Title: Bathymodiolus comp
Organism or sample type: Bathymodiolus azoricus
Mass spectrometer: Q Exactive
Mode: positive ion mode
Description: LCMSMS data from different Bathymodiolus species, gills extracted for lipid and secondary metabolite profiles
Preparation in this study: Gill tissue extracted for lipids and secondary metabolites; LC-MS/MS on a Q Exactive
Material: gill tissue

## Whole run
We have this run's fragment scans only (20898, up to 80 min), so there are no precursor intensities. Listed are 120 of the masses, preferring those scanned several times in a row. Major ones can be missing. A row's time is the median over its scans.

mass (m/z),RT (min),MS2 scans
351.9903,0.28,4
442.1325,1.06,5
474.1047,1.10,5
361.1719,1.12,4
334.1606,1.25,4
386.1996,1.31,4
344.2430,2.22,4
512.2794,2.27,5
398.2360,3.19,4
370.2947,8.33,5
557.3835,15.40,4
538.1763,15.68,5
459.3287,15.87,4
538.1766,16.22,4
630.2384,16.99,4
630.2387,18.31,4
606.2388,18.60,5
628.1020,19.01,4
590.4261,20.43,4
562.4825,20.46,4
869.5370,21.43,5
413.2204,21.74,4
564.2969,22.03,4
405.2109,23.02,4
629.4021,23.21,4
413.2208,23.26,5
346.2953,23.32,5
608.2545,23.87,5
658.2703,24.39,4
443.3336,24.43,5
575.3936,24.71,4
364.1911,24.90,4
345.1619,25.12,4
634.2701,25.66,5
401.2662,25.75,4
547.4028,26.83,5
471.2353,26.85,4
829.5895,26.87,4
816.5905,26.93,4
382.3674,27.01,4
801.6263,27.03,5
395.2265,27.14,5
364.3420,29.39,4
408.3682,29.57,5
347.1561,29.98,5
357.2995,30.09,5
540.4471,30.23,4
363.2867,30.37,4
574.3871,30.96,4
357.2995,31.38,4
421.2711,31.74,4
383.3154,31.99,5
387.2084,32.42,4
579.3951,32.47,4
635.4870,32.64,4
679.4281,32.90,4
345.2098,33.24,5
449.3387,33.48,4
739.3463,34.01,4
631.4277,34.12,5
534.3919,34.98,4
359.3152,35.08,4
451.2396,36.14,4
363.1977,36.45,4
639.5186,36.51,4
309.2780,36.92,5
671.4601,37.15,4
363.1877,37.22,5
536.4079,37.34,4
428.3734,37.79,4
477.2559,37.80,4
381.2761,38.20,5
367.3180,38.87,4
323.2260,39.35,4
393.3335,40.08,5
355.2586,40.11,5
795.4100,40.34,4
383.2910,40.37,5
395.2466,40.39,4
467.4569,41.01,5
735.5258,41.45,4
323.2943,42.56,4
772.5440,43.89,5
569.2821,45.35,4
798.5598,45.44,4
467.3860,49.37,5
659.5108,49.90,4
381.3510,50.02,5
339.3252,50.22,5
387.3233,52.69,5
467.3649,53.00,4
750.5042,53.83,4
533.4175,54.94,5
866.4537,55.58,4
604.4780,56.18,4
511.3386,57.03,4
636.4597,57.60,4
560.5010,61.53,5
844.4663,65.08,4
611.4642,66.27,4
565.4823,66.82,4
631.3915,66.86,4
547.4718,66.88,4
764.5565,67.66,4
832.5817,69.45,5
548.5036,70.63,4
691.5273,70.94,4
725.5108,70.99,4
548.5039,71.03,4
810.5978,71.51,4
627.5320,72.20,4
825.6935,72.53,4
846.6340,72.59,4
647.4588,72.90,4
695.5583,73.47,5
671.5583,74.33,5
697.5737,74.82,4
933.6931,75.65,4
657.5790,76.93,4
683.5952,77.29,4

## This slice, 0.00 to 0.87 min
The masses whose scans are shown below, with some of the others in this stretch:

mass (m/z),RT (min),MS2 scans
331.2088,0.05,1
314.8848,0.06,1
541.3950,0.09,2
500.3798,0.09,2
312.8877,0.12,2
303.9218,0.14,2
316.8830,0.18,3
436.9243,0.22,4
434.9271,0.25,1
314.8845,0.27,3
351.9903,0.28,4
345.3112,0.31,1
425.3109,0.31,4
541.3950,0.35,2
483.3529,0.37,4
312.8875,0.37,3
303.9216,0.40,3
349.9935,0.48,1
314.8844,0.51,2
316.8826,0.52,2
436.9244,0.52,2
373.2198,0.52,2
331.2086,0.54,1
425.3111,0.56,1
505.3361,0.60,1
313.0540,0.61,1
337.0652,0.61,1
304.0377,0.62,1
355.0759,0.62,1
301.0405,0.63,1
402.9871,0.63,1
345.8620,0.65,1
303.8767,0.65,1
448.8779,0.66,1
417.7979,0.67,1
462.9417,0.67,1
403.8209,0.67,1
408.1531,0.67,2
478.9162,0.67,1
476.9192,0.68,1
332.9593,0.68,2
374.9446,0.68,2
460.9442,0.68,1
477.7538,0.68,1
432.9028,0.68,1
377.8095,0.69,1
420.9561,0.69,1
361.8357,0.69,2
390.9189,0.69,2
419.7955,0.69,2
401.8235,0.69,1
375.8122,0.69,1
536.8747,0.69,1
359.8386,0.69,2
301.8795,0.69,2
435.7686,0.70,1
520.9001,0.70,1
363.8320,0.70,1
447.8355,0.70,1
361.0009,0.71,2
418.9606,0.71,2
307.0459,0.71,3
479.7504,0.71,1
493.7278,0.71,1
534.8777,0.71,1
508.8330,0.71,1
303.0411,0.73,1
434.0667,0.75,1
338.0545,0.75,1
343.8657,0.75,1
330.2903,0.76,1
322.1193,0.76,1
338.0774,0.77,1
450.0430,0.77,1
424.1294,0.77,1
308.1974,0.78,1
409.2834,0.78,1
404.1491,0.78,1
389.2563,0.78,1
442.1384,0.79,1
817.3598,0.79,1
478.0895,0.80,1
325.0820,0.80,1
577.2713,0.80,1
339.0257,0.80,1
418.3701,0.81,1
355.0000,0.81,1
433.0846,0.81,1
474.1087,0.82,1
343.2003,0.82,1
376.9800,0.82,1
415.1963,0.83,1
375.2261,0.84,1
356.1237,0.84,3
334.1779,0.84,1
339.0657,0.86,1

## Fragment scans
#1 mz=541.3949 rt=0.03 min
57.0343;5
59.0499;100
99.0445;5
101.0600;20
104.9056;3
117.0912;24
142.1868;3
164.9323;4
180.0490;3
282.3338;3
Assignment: PPG (9), CC(O)COC(C)COC(C)COC(C)COC(C)COC(C)COC(C)COC(C)COC(C)CO or a close isomer (C27H56O10, [M+H]+). (p = 0.91). Class: Organooxygen compounds.
Possible structures for C27H56O10 [M+H]+ (probability):
- PPG (9), CC(O)COC(C)COC(C)COC(C)COC(C)COC(C)COC(C)COC(C)COC(C)CO: 46%
- none of these: 54%
Fragment ions:
- m/z 57.0343 C3H5O+
- m/z 59.0499 C3H7O+
- m/z 99.0445 C5H7O2+
- m/z 101.0600 C5H9O2+
- m/z 117.0912 C6H13O2+

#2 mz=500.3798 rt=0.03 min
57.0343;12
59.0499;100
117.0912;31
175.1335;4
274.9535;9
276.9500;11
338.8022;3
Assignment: PPG (8), CC(O)COC(C)COC(C)COC(C)COC(C)COC(C)COC(C)COC(C)CO or a close isomer (C24H50O9, [M+NH4]+). (p = 0.95). Class: Organooxygen compounds.
Possible structures for C24H50O9 [M+NH4]+ (probability):
- PPG (8), CC(O)COC(C)COC(C)COC(C)COC(C)COC(C)COC(C)COC(C)CO: 36%
- CC(O)COC(C)COC(C)COC(C)COCC(C)OCC(C)OCC(C)OCC(C)O: 10%
- none of these: 54%
Fragment ions:
- m/z 57.0343 C3H5O+
- m/z 59.0499 C3H7O+
- m/z 117.0912 C6H13O2+

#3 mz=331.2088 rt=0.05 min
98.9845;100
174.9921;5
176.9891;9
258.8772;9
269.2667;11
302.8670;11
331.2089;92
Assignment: Likely formula C15H32O6 ([M+Na]+, ion C15H32NaO6+). (p = 0.93) Class: Organooxygen compounds. This ion alone may not settle the call.

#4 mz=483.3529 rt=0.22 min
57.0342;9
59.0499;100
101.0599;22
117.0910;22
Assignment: [M+H]+ of PPG (8) (C24H50O9); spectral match. CC(O)COC(C)COC(C)COC(C)COC(C)COC(C)COC(C)COC(C)CO. (Organic oxygen compounds / Organooxygen compounds).
Fragment ions:
- m/z 57.0342 C3H5O+
- m/z 59.0499 C3H7O+
- m/z 117.0910 C6H13O2+

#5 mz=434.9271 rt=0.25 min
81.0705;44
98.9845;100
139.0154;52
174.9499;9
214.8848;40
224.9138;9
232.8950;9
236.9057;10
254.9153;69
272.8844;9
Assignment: Likely inorganic or metal-containing ion. (p = 0.80)

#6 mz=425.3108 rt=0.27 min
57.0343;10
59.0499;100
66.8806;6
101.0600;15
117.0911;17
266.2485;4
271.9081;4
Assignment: [M+H]+, C21H44O8, CC(O)COC(C)COC(C)COC(C)COC(C)COC(C)COC(C)CO, PPG (7) [level 2]. Belongs to Organooxygen compounds.
Fragment ions:
- m/z 57.0343 C3H5O+
- m/z 59.0499 C3H7O+
- m/z 117.0911 C6H13O2+

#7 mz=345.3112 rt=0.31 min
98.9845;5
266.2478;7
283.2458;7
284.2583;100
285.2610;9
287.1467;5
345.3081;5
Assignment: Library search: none. Ranked ion formulas (unconfirmed): C19H41N2O3+ 0.22.

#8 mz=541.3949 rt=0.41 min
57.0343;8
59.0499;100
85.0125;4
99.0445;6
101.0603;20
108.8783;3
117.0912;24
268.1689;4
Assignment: PPG (9), CC(O)COC(C)COC(C)COC(C)COC(C)COC(C)COC(C)COC(C)COC(C)CO or a close isomer (C27H56O10, [M+H]+). (p = 0.92). Class: Organooxygen compounds.
Possible structures for C27H56O10 [M+H]+ (probability):
- PPG (9), CC(O)COC(C)COC(C)COC(C)COC(C)COC(C)COC(C)COC(C)COC(C)CO: 47%
- none of these: 53%
Fragment ions:
- m/z 57.0343 C3H5O+
- m/z 59.0499 C3H7O+
- m/z 99.0445 C5H7O2+
- m/z 101.0603 C5H9O2+
- m/z 117.0912 C6H13O2+

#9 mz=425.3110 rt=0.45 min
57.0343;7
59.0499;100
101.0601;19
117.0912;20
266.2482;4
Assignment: C21H44O8, seen as [M+H]+. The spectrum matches PPG (7), CC(O)COC(C)COC(C)COC(C)COC(C)COC(C)COC(C)CO (MSI level 2). Compound class: Organic oxygen compounds > Organooxygen compounds.
Fragment ions:
- m/z 57.0343 C3H5O+
- m/z 59.0499 C3H7O+
- m/z 117.0912 C6H13O2+

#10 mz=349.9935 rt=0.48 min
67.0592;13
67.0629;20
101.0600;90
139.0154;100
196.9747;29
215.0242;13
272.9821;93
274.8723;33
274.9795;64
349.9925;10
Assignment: Tentative composition C9H18Cl3NaO4P+. What was isolated is the M+1 isotope of that ion.

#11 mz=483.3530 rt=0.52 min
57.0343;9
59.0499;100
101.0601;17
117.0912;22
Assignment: PPG (8), CC(O)COC(C)COC(C)COC(C)COC(C)COC(C)COC(C)COC(C)CO or a close isomer (C24H50O9, [M+H]+). (p = 0.96). Class: Organooxygen compounds.
Possible structures for C24H50O9 [M+H]+ (probability):
- PPG (8), CC(O)COC(C)COC(C)COC(C)COC(C)COC(C)COC(C)COC(C)CO: 44%
- none of these: 56%
Fragment ions:
- m/z 57.0343 C3H5O+
- m/z 59.0499 C3H7O+
- m/z 101.0601 C5H9O2+
- m/z 117.0912 C6H13O2+

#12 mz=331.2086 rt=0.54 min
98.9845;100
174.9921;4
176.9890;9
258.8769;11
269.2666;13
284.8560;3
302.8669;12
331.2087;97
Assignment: Likely formula C15H32O6 ([M+Na]+, ion C15H32NaO6+). (p = 0.91) Class: Organooxygen compounds. This ion alone may not settle the call.

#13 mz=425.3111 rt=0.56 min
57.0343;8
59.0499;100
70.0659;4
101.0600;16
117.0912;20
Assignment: Putatively PPG (7) (C21H44O8, [M+H]+): CC(O)COC(C)COC(C)COC(C)COC(C)COC(C)COC(C)CO. Compound class: Organooxygen compounds.
Fragment ions:
- m/z 57.0343 C3H5O+
- m/z 59.0499 C3H7O+
- m/z 117.0912 C6H13O2+

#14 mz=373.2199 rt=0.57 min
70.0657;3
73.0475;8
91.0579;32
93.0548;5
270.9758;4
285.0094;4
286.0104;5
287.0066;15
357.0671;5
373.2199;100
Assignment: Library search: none. No formula scored well. Fragments with one fitting formula: 93.0548 C3H9O3+, 70.0657 C4H8N+.

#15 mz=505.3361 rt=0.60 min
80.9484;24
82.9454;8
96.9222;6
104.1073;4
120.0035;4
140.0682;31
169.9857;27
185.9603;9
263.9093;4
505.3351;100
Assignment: Tentative composition C24H50NaO9+. This ion alone may not settle the call.

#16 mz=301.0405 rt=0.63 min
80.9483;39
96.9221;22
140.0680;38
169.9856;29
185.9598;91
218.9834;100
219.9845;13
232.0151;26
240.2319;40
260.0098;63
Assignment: Reads as iron adduct ion (FeC14H15NO3+). (p = 0.65)

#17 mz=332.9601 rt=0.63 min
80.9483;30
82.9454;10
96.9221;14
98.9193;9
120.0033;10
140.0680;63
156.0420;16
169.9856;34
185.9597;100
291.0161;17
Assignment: Likely inorganic or metal-containing ion. This scan alone may not settle the call. (p = 0.70)

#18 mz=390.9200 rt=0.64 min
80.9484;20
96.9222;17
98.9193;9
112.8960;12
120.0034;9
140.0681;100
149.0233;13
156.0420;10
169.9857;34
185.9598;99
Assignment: Likely inorganic or metal-containing ion. (p = 0.80)

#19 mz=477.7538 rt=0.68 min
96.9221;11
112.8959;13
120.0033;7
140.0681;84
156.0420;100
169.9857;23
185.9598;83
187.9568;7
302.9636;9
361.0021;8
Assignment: Likely inorganic or metal-containing ion. (p = 0.80)

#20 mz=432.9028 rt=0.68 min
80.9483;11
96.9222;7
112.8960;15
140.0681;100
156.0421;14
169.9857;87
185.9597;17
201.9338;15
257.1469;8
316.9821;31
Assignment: Likely inorganic or metal-containing ion. (p = 0.80)

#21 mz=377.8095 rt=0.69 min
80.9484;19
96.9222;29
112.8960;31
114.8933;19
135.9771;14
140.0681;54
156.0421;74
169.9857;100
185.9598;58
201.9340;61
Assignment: Likely inorganic or metal-containing ion. (p = 0.80)

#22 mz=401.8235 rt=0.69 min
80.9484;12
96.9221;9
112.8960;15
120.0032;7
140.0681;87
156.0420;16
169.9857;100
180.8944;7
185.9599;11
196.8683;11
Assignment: Likely inorganic or metal-containing ion. (p = 0.80)

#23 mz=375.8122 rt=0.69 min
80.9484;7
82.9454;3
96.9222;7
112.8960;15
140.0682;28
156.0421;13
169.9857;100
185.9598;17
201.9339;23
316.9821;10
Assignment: Likely inorganic or metal-containing ion. (p = 0.80)

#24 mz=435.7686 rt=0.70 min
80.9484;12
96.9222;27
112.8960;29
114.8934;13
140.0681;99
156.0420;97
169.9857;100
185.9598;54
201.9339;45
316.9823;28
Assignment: Likely inorganic or metal-containing ion. (p = 0.80)

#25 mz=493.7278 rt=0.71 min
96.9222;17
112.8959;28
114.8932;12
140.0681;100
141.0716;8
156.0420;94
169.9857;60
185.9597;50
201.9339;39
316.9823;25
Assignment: Likely inorganic or metal-containing ion. (p = 0.65)

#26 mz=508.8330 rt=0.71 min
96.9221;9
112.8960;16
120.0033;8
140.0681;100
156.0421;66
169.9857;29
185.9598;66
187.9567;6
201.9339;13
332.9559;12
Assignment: Likely inorganic or metal-containing ion. (p = 0.80)

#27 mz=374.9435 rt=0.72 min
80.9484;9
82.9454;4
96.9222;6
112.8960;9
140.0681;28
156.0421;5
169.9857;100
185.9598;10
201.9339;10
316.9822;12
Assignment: Likely inorganic or metal-containing ion. (p = 0.80)

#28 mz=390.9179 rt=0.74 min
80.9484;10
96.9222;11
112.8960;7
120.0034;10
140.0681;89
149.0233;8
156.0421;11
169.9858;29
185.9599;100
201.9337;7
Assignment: Likely inorganic or metal-containing ion. (p = 0.80)

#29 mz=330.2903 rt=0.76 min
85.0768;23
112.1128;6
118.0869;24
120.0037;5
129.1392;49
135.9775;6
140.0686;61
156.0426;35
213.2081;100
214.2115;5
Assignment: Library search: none. No formula scored well. Fragments with one fitting formula: 129.1392 C7H17N2+, 118.0869 C5H12NO2+, 112.1128 C7H14N+, 85.0768 C4H9N2+.

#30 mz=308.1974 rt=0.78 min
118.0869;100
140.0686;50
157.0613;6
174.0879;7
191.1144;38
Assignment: Tentative composition C16H26N3O3+. (p = 0.65).
Fragment ions:
- m/z 118.0869 C5H12NO2+
- m/z 157.0613 C6H9N2O3+
- m/z 174.0879 C6H12N3O3+

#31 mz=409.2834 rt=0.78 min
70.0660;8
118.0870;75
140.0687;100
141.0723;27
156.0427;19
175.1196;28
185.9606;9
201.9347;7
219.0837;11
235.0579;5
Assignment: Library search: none. No formula scored well. Fragments with one fitting formula: 118.0870 C5H12NO2+, 70.0660 C4H8N+.

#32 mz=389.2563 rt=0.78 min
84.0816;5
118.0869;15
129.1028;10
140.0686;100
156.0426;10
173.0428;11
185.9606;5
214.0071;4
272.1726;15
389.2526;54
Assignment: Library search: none. No formula scored well. Fragments with one fitting formula: 129.1028 C6H13N2O+, 118.0869 C5H12NO2+.

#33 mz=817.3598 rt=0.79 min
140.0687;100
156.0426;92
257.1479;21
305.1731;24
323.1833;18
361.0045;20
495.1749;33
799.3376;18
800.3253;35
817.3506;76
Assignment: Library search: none. No formula scored well.

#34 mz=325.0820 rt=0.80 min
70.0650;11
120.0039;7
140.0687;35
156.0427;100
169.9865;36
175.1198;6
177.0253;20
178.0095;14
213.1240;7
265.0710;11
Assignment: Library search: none. No formula scored well. Fragments with one fitting formula: 70.0650 C4H8N+.

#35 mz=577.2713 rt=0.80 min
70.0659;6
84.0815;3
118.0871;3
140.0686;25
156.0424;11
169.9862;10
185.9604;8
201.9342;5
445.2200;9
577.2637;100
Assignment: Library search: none. No formula scored well. Fragments with one fitting formula: 118.0871 C5H12NO2+, 84.0815 C5H10N+, 70.0659 C4H8N+.

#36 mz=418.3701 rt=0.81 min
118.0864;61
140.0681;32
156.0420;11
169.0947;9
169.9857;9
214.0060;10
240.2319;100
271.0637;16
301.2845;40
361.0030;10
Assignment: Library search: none. No formula scored well. Fragments with one fitting formula: 118.0864 C5H12NO2+.

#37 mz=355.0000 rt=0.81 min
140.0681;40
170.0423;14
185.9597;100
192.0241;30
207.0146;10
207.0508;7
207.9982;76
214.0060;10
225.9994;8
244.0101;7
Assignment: Reads as iron adduct ion (FeC13H12N2O5Na+). (p = 0.55)

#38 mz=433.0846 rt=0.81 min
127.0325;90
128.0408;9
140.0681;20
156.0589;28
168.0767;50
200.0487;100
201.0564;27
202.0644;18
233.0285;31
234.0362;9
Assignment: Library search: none. No formula scored well. Fragments with one fitting formula: 168.0767 C7H10N3O2+.

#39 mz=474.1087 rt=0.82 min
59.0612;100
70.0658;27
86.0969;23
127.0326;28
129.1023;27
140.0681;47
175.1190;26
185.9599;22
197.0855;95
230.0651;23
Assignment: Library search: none. No formula scored well. Fragments with one fitting formula: 129.1023 C6H13N2O+, 86.0969 C5H12N+, 70.0658 C4H8N+, 59.0612 C2H7N2+.

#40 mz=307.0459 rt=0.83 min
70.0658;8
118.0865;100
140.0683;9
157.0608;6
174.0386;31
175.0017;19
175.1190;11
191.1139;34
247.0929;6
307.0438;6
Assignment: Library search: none. No formula scored well. Fragments with one fitting formula: 157.0608 C6H9N2O3+, 70.0658 C4H8N+.

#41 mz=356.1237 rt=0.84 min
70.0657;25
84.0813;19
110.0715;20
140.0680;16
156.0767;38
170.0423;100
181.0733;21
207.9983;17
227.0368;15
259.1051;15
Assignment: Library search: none. No formula scored well. Fragments with one fitting formula: 156.0767 C6H10N3O2+, 110.0715 C5H8N3+, 84.0813 C5H10N+, 70.0657 C4H8N+.

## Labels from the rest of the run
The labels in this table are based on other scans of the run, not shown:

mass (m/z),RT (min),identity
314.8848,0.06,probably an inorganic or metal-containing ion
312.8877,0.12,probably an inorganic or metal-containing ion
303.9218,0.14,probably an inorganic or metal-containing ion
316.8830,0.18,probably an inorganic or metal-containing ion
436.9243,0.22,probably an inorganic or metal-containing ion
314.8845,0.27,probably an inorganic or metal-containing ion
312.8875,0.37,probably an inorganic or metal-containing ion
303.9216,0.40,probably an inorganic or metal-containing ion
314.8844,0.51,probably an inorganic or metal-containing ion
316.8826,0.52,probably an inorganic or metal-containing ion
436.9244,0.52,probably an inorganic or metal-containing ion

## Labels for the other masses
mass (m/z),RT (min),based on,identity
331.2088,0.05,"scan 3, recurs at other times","probably C15H32O6 [M+Na]+ (perhaps background, or a peak's tail)"
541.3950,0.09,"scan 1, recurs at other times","PPG (9) or an isomer, C27H56O10 [M+H]+, usually a lab contaminant (perhaps background, or a peak's tail)"
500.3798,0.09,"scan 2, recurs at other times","PPG (8) or an isomer, C24H50O9 [M+NH4]+, usually a lab contaminant (perhaps background, or a peak's tail)"
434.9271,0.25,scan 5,probably an inorganic or metal-containing ion
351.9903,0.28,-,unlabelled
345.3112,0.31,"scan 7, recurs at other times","unlabelled (perhaps background, or a peak's tail)"
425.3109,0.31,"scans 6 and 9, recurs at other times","putatively PPG (7), C21H44O8 [M+H]+, usually a lab contaminant (perhaps background, or a peak's tail)"
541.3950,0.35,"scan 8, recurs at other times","PPG (9) or an isomer, C27H56O10 [M+H]+, usually a lab contaminant (perhaps background, or a peak's tail)"
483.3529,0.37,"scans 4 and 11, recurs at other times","putatively PPG (8), C24H50O9 [M+H]+, usually a lab contaminant (perhaps background, or a peak's tail)"
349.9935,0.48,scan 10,perhaps an isotope peak of C9H18Cl3NaO4P+
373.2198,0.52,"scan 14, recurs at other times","unlabelled (perhaps background, or a peak's tail)"
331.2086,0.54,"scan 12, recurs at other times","probably C15H32O6 [M+Na]+ (perhaps background, or a peak's tail)"
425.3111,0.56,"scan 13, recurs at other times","putatively PPG (7), C21H44O8 [M+H]+, usually a lab contaminant (perhaps background, or a peak's tail)"
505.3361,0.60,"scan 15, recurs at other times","tentatively C24H50NaO9+ (perhaps background, or a peak's tail)"
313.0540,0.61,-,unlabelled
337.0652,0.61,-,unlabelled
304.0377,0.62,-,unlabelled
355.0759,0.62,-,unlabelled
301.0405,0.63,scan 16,probably an iron adduct ion
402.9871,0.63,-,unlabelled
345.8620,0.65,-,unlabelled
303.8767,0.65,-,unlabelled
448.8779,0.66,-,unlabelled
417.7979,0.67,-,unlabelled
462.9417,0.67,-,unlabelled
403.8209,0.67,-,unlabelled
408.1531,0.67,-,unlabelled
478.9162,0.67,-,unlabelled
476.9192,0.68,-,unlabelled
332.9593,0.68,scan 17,probably an inorganic or metal-containing ion
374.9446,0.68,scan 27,probably an inorganic or metal-containing ion
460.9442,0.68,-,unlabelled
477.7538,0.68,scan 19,probably an inorganic or metal-containing ion
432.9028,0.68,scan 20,probably an inorganic or metal-containing ion
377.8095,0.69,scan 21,probably an inorganic or metal-containing ion
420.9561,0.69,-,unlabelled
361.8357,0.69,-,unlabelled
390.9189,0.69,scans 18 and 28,probably an inorganic or metal-containing ion
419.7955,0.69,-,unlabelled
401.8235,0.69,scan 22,probably an inorganic or metal-containing ion
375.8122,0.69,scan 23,probably an inorganic or metal-containing ion
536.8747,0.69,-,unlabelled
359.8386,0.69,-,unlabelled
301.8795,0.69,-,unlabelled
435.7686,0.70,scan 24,probably an inorganic or metal-containing ion
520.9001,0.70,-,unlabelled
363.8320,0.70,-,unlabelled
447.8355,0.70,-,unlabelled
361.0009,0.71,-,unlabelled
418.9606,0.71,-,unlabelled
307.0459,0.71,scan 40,unlabelled
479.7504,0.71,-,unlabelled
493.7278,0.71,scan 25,probably an inorganic or metal-containing ion
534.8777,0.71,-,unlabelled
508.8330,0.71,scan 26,probably an inorganic or metal-containing ion
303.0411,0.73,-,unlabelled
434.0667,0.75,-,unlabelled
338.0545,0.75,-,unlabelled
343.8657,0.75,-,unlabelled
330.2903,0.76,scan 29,unlabelled
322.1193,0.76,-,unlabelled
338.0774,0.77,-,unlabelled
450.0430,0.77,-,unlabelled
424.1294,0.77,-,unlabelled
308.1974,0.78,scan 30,tentatively C16H26N3O3+
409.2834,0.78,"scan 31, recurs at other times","unlabelled (perhaps background, or a peak's tail)"
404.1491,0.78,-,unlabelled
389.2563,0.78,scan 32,unlabelled
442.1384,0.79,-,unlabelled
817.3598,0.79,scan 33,unlabelled
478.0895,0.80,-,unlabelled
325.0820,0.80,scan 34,unlabelled
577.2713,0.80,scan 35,unlabelled
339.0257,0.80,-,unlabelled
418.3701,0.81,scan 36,unlabelled
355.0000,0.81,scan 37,probably an iron adduct ion
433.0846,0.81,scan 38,unlabelled
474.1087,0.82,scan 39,unlabelled
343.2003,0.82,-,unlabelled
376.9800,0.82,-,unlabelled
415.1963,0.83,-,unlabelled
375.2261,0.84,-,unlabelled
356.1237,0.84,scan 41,unlabelled
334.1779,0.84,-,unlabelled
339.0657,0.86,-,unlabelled